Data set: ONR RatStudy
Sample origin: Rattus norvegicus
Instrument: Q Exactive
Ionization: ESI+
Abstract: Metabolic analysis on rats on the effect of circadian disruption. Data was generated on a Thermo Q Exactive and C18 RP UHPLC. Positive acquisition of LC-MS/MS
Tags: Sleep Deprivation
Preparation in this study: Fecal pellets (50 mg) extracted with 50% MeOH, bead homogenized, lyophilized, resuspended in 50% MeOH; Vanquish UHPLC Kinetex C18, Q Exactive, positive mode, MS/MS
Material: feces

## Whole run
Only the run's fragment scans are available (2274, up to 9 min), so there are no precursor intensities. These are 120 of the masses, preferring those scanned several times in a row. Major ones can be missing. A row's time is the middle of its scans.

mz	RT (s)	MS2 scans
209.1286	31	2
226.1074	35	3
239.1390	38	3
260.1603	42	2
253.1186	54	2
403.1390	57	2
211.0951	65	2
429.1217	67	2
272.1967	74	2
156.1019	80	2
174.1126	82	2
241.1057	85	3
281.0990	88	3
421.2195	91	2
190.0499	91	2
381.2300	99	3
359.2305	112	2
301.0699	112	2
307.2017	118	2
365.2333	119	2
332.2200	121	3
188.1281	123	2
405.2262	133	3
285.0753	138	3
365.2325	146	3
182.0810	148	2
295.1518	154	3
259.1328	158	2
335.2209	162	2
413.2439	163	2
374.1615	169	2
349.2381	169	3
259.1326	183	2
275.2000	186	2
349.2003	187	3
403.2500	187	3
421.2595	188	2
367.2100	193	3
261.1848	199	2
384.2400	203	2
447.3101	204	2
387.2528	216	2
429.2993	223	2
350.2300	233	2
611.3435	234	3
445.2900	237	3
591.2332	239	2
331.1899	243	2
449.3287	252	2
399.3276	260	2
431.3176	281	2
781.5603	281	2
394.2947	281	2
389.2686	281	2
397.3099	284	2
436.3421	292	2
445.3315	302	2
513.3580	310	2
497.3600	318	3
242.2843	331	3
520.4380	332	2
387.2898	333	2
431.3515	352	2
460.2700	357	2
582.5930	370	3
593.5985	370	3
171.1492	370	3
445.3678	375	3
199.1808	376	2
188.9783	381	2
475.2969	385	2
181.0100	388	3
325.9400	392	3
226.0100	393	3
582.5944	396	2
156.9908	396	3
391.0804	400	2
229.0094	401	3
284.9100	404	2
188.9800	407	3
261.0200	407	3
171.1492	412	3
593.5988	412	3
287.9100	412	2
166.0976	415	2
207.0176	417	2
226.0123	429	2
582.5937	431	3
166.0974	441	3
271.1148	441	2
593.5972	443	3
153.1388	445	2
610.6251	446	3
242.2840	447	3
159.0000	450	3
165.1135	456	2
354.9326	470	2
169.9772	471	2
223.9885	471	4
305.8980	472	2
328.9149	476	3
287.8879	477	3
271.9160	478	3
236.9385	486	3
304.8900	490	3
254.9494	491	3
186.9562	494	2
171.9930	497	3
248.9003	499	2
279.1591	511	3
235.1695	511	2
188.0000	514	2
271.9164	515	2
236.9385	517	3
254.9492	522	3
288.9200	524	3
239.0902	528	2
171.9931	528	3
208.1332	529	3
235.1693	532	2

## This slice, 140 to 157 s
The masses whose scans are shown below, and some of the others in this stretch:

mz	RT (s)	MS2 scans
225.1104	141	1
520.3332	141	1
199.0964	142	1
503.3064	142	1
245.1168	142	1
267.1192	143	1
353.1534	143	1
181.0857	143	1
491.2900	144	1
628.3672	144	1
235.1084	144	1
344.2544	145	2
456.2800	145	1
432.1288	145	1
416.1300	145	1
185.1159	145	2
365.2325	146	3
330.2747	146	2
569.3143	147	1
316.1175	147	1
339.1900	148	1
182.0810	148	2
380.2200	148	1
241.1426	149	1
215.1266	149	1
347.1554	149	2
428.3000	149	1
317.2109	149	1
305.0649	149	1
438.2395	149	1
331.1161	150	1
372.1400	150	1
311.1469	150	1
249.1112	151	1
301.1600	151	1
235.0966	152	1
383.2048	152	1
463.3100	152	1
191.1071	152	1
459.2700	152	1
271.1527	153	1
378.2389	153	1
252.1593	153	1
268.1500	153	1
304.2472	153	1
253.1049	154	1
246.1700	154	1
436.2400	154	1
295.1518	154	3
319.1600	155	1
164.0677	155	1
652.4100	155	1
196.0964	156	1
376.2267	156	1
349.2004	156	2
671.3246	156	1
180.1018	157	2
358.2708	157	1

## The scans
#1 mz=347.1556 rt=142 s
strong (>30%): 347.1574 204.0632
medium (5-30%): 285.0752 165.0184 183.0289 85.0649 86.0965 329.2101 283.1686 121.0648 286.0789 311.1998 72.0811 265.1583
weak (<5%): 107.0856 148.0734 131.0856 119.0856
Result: Fragments with one fitting formula: 131.0856 C10H11+, 119.0856 C9H11+, 107.0856 C8H11+, 86.0965 C5H12N+, 72.0811 C4H10N+. Commonly read as 86.0965 (leucine or isoleucine immonium), though other structures fit. No confident formula. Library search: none.

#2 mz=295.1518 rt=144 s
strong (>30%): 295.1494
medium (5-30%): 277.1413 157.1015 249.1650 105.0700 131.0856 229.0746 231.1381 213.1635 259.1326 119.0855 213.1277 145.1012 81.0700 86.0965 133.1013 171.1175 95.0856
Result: Losses from the precursor: H2O to 277.1413. Fragments with one fitting formula: 171.1175 C13H15+, 157.1015 C12H13+, 145.1012 C11H13+, 131.0856 C10H11+, 119.0855 C9H11+, 105.0700 C8H9+, 95.0856 C7H11+, 86.0965 C5H12N+, 81.0700 C6H9+. Commonly read as 86.0965 (leucine or isoleucine immonium), though other structures fit. No confident formula. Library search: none.

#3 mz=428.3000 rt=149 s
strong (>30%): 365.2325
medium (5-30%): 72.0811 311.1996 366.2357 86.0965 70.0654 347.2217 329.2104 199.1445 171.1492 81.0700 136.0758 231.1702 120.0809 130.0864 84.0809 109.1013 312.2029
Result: Tentative composition C23H42NO6+.
Peak formulas, by exact mass: m/z 81.0700 C6H9+; m/z 109.1013 C8H13+; m/z 311.1996 C21H27O2+; m/z 329.2104 C21H29O3+; m/z 347.2217 C21H31O4+; m/z 365.2325 C21H33O5+

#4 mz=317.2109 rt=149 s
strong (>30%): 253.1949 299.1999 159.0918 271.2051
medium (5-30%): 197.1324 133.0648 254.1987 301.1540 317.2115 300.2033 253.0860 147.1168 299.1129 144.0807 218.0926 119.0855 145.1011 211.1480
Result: Composition C20H29O3+; not identified further.
Peak formulas, by exact mass: m/z 119.0855 C9H11+; m/z 133.0648 C9H9O+; m/z 145.1011 C11H13+; m/z 147.1168 C11H15+; m/z 197.1324 C15H17+; m/z 211.1480 C16H19+; m/z 218.0926 C13H14O3+•; m/z 253.1949 C19H25+; m/z 271.2051 C19H27O+; m/z 299.1999 C20H27O2+; m/z 317.2115 precursor

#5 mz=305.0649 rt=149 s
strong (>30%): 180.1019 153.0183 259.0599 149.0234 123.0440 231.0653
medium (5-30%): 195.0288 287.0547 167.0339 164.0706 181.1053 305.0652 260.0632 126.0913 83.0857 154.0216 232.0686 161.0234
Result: Tentatively Taxifolin, O=C1c2c(O)cc(O)cc2OC(c2ccc(O)c(O)c2)C1O (C15H12O7, [M+H]+).
Possible structures for C15H12O7 [M+H]+ (probability): Taxifolin, O=C1c2c(O)cc(O)cc2OC(c2ccc(O)c(O)c2)C1O, p=55%; O=C1c2c(O)cc(O)cc2OC(c2cc(O)cc(O)c2)C1O, p=5%; not listed, p=40%
Peak formulas, by exact mass: m/z 123.0440 C7H7O2+; m/z 149.0234 C8H5O3+; m/z 153.0183 C7H5O4+; m/z 161.0234 C9H5O3+; m/z 167.0339 C8H7O4+; m/z 195.0288 C9H7O5+; m/z 231.0653 C13H11O4+; m/z 259.0599 C14H11O5+; m/z 287.0547 C15H11O6+; m/z 305.0652 precursor

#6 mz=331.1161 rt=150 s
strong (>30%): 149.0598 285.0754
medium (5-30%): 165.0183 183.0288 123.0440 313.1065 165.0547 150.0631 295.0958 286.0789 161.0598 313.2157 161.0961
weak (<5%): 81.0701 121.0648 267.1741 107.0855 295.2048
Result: Tentative composition C18H19O6+.
Peak formulas, by exact mass: m/z 81.0701 C6H9+; m/z 123.0440 C7H7O2+; m/z 149.0598 C9H9O2+; m/z 161.0598 C10H9O2+; m/z 161.0961 C11H13O+; m/z 165.0183 C8H5O4+; m/z 165.0547 C9H9O3+; m/z 183.0288 C8H7O5+; m/z 285.0754 C16H13O5+; m/z 295.0958 C18H15O4+; m/z 313.1065 C18H17O5+

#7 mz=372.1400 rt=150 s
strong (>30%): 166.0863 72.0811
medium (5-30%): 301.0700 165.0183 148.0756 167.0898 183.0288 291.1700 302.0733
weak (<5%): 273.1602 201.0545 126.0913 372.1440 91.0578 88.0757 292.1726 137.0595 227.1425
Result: Fragments with one fitting formula: 72.0811 C4H10N+. Candidate ion formulas, none certain: C15H22N3O8+ 0.18. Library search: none.

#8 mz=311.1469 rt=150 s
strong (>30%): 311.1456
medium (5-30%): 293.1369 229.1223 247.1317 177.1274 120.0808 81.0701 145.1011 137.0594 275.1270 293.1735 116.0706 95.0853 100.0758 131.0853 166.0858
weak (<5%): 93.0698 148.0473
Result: Losses from the precursor: H2O to 293.1369, 2 H2O to 275.1270, CH2O2 + H2O to 247.1317. Fragments with one fitting formula: 145.1011 C11H13+, 131.0853 C10H11+, 120.0808 C8H10N+, 116.0706 C5H10NO2+, 95.0853 C7H11+, 93.0698 C7H9+, 81.0701 C6H9+. Commonly read as 120.0808 (phenylalanine immonium), though other structures fit. No confident formula. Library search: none.

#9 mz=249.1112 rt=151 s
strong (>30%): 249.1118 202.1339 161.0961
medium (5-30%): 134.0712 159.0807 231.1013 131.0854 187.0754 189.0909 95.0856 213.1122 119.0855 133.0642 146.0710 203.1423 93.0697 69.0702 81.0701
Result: Losses from the precursor: H2O to 231.1013, C2H4O2 to 189.0909. Fragments with one fitting formula: 131.0854 C10H11+, 119.0855 C9H11+, 95.0856 C7H11+, 93.0697 C7H9+, 81.0701 C6H9+, 69.0702 C5H9+. No confident formula. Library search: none.

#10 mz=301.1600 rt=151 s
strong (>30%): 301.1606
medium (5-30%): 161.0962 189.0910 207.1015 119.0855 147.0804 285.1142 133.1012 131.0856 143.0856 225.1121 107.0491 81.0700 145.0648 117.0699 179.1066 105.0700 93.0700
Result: Fragments with one fitting formula: 143.0856 C11H11+, 131.0856 C10H11+, 119.0855 C9H11+, 117.0699 C9H9+, 105.0700 C8H9+, 93.0700 C7H9+, 81.0700 C6H9+. No confident formula. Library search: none.

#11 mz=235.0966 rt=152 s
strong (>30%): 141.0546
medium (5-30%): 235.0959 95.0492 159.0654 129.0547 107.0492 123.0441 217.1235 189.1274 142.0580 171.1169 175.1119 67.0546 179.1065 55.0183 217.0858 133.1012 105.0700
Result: Composition C13H15O4+; not identified further.
Peak formulas, by exact mass: m/z 55.0183 C3H3O+; m/z 67.0546 C5H7+; m/z 95.0492 C6H7O+; m/z 105.0700 C8H9+; m/z 107.0492 C7H7O+; m/z 123.0441 C7H7O2+; m/z 129.0547 C6H9O3+; m/z 141.0546 C7H9O3+; m/z 159.0654 C7H11O4+; m/z 179.1065 C11H15O2+; m/z 217.0858 C13H13O3+; m/z 235.0959 precursor

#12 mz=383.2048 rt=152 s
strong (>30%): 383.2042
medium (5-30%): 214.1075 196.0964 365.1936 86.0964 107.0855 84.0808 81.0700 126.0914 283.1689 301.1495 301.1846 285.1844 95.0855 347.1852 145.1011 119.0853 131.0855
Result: Losses from the precursor: H2O to 365.1936, 2 H2O to 347.1852. Fragments with one fitting formula: 145.1011 C11H13+, 131.0855 C10H11+, 119.0853 C9H11+, 107.0855 C8H11+, 95.0855 C7H11+, 86.0964 C5H12N+, 84.0808 C5H10N+, 81.0700 C6H9+. Commonly read as 86.0964 (leucine or isoleucine immonium), 84.0808 (lysine or pipecolate immonium), though other structures fit. Candidate ion formulas, none certain: C14H32N4O6P+ 0.25. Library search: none.

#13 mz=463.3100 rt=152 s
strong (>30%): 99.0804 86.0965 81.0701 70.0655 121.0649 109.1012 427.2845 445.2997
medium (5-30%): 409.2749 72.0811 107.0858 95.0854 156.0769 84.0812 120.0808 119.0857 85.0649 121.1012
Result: Losses from the precursor: H2O to 445.2997. Fragments with one fitting formula: 120.0808 C8H10N+, 119.0857 C9H11+, 109.1012 C8H13+, 107.0858 C8H11+, 95.0854 C7H11+, 86.0965 C5H12N+, 84.0812 C5H10N+, 81.0701 C6H9+, 72.0811 C4H10N+, 70.0655 C4H8N+. Commonly read as 120.0808 (phenylalanine immonium), 86.0965 (leucine or isoleucine immonium), 84.0812 (lysine or pipecolate immonium), though other structures fit. Candidate ion formulas, none certain: C25H43N4O2S+ 0.09. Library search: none.

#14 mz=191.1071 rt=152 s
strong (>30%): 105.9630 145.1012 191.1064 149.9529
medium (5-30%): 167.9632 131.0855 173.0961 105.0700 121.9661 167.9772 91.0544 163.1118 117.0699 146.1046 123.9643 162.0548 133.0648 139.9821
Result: Ion C12H15O2+, likely [M+H]+ of C12H14O2; structure open.

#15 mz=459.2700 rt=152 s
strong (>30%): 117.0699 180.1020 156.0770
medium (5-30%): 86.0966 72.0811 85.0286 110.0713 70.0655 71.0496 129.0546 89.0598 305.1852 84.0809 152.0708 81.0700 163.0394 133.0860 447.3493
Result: Fragments with one fitting formula: 117.0699 C9H9+, 89.0598 C4H9O2+, 86.0966 C5H12N+, 85.0286 C4H5O2+, 84.0809 C5H10N+, 81.0700 C6H9+, 72.0811 C4H10N+, 71.0496 C4H7O+, 70.0655 C4H8N+. Commonly read as 86.0966 (leucine or isoleucine immonium), 70.0655 (proline immonium), though other structures fit. No confident formula. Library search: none.

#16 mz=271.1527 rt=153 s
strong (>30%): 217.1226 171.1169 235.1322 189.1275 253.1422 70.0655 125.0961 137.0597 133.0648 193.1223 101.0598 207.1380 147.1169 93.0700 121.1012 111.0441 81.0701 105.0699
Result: Losses from the precursor: H2O to 253.1422, 2 H2O to 235.1322, CH2O2 + H2O to 207.1380, C6H10O4 to 125.0961. Fragments with one fitting formula: 171.1169 C13H15+, 147.1169 C11H15+, 105.0699 C8H9+, 93.0700 C7H9+, 81.0701 C6H9+, 70.0655 C4H8N+. Commonly read as 70.0655 (proline immonium), though other structures fit. No confident formula. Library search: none.

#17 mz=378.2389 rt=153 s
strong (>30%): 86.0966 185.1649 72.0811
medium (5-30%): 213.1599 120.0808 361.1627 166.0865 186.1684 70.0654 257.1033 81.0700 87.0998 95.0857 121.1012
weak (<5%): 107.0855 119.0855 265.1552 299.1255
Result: Ion C20H32N3O4+, likely [M+H]+ of C20H31N3O4; structure open. This scan alone may not settle the call.
Possible structures for C20H31N3O4 [M+H]+ (probability): Val-Leu-Phe, CC(C)CC(NC(=O)C(N)C(C)C)C(=O)NC(Cc1ccccc1)C(=O)O, p=17%; Val-Ile-Phe, CCC(C)C(NC(=O)C(N)C(C)C)C(=O)NC(Cc1ccccc1)C(=O)O, p=7%; not listed, p=76%
Peak formulas, by exact mass: m/z 70.0654 C4H8N+; m/z 72.0811 C4H10N+; m/z 81.0700 C6H9+; m/z 86.0966 C5H12N+; m/z 95.0857 C7H11+; m/z 107.0855 C8H11+; m/z 119.0855 C9H11+; m/z 120.0808 C8H10N+; m/z 166.0865 C9H12NO2+; m/z 185.1649 C10H21N2O+; m/z 213.1599 C11H21N2O2+; m/z 265.1552 C14H21N2O3+

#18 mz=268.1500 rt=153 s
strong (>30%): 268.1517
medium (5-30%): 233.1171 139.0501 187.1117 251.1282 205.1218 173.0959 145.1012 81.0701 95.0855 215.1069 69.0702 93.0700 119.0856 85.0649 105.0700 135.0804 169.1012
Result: Ion C12H23NNaO4+, likely [M+Na]+ of C12H23NO4; structure open. Another ion of the same compound would help confirm this.
Peak formulas, by exact mass: m/z 69.0702 C5H9+; m/z 81.0701 C6H9+; m/z 85.0649 C5H9O+; m/z 93.0700 C7H9+; m/z 95.0855 C7H11+; m/z 105.0700 C8H9+; m/z 119.0856 C9H11+; m/z 135.0804 C9H11O+; m/z 145.1012 C11H13+; m/z 173.0959 C12H13O+; m/z 268.1517 precursor

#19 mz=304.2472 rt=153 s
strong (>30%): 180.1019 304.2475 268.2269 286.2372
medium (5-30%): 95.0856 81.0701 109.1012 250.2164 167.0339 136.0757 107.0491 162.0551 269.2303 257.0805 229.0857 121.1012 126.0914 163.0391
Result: Ion C16H34NO4+, likely [M+H]+ of C16H33NO4; structure open.
Peak formulas, by exact mass: m/z 81.0701 C6H9+; m/z 95.0856 C7H11+; m/z 107.0491 C7H7O+; m/z 109.1012 C8H13+; m/z 126.0914 C7H12NO+; m/z 136.0757 C8H10NO+; m/z 250.2164 C16H28NO+; m/z 268.2269 C16H30NO2+; m/z 286.2372 C16H32NO3+; m/z 304.2475 precursor

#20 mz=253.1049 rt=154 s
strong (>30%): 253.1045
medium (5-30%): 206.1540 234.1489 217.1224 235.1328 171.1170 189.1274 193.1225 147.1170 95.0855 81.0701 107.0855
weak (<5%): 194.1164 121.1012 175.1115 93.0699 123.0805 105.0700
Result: Tentative composition C11H18NaO5+. This scan alone may not settle the call.

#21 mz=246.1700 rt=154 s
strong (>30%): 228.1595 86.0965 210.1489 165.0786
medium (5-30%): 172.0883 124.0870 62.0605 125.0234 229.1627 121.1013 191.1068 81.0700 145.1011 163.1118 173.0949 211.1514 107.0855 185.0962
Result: Comes out with scan 18, and together they fit one molecule, C12H23NO4, as [M+Na]+ there and [M+H]+ here. That would make the ion C12H24NO4+.
Peak formulas, by exact mass: m/z 62.0605 C2H8NO+; m/z 81.0700 C6H9+; m/z 86.0965 C5H12N+; m/z 107.0855 C8H11+; m/z 125.0234 C6H5O3+; m/z 145.1011 C11H13+; m/z 163.1118 C11H15O+; m/z 210.1489 C12H20NO2+; m/z 228.1595 C12H22NO3+

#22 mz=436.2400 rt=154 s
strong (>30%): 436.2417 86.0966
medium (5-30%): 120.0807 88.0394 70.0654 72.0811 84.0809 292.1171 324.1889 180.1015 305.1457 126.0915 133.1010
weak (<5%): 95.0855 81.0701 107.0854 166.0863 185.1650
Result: Fragments with one fitting formula: 120.0807 C8H10N+, 107.0854 C8H11+, 95.0855 C7H11+, 88.0394 C3H6NO2+, 86.0966 C5H12N+, 84.0809 C5H10N+, 81.0701 C6H9+, 72.0811 C4H10N+, 70.0654 C4H8N+. Commonly read as 120.0807 (phenylalanine immonium), 86.0966 (leucine or isoleucine immonium), 84.0809 (lysine or pipecolate immonium), though other structures fit. No confident formula. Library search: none.

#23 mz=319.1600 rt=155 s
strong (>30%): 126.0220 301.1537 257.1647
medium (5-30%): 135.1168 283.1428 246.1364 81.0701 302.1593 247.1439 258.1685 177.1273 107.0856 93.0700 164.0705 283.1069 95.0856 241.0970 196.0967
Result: Fragments with one fitting formula: 107.0856 C8H11+, 95.0856 C7H11+, 93.0700 C7H9+, 81.0701 C6H9+. No confident formula. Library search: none.

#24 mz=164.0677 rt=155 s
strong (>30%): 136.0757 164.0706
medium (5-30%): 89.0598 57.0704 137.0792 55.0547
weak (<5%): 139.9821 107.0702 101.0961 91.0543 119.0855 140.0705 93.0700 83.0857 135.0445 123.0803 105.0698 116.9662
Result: Ion C9H10NO2+, likely [M+H]+ of C9H9NO2; structure open.
Peak formulas, by exact mass: m/z 55.0547 C4H7+; m/z 136.0757 C8H10NO+; m/z 164.0706 precursor

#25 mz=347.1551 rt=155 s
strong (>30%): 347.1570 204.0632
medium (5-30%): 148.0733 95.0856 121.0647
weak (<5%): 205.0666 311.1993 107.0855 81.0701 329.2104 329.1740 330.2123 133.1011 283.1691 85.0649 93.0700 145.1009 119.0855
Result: Tentative composition C16H24N2NaO5+. This spectrum alone may not be enough to confirm it.
Peak formulas, by exact mass: m/z 81.0701 C6H9+; m/z 85.0649 C5H9O+; m/z 93.0700 C7H9+; m/z 95.0856 C7H11+; m/z 107.0855 C8H11+; m/z 119.0855 C9H11+; m/z 121.0647 C8H9O+; m/z 145.1009 C11H13+; m/z 148.0733 C7H11NNaO+; m/z 204.0632 C9H11NNaO3+; m/z 347.1570 precursor

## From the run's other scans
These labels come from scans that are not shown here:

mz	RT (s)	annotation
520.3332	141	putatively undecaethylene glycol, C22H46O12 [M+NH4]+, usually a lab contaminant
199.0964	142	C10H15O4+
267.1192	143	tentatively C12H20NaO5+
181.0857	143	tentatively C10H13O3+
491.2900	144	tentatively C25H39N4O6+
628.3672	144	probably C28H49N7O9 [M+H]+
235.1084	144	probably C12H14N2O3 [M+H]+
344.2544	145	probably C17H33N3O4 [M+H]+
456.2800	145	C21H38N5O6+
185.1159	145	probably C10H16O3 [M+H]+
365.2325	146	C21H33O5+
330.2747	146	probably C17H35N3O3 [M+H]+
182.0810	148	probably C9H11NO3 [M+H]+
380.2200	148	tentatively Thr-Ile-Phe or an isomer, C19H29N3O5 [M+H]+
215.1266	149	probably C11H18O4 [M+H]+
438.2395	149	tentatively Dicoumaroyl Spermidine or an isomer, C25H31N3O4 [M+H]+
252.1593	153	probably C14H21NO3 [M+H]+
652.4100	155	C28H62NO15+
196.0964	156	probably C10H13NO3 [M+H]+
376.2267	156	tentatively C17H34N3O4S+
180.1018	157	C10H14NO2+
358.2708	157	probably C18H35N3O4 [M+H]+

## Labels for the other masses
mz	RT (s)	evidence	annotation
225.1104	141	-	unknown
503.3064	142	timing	probably [M+H]+ of the molecule that gives 520.3332 (putatively undecaethylene glycol), usually a lab contaminant
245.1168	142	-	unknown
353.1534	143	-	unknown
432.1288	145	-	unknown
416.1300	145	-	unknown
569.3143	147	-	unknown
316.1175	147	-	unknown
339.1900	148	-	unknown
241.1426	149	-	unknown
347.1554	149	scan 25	tentatively C16H24N2NaO5+
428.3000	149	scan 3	tentatively C23H42NO6+
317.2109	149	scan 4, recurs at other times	C20H29O3+ (perhaps background, or a peak's tail)
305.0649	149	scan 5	tentatively Taxifolin, C15H12O7 [M+H]+
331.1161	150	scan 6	tentatively C18H19O6+
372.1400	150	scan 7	unknown
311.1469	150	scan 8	unknown
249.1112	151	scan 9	unknown
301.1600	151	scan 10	unknown
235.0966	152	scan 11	C13H15O4+
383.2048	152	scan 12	unknown
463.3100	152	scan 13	unknown
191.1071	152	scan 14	probably C12H14O2 [M+H]+
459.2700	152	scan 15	unknown
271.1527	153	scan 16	unknown
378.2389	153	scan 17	probably C20H31N3O4 [M+H]+
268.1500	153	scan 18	probably C12H23NO4 [M+Na]+
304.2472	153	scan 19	probably C16H33NO4 [M+H]+
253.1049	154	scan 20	tentatively C11H18NaO5+
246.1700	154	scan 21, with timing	probably [M+H]+ of the molecule that gives 268.1500 (C12H23NO4)
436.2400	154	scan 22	unknown
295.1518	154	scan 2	unknown
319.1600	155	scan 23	unknown
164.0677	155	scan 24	probably C9H9NO2 [M+H]+
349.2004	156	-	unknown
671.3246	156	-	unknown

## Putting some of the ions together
- At 141 s, 2 masses probably come from one molecule, putatively undecaethylene glycol (C22H46O12), usually a lab contaminant: 520.3332 [M+NH4]+ and 503.3064 [M+H]+.
- At 153 s, 2 masses probably come from one molecule, C12H23NO4: 268.1500 [M+Na]+ and 246.1700 [M+H]+.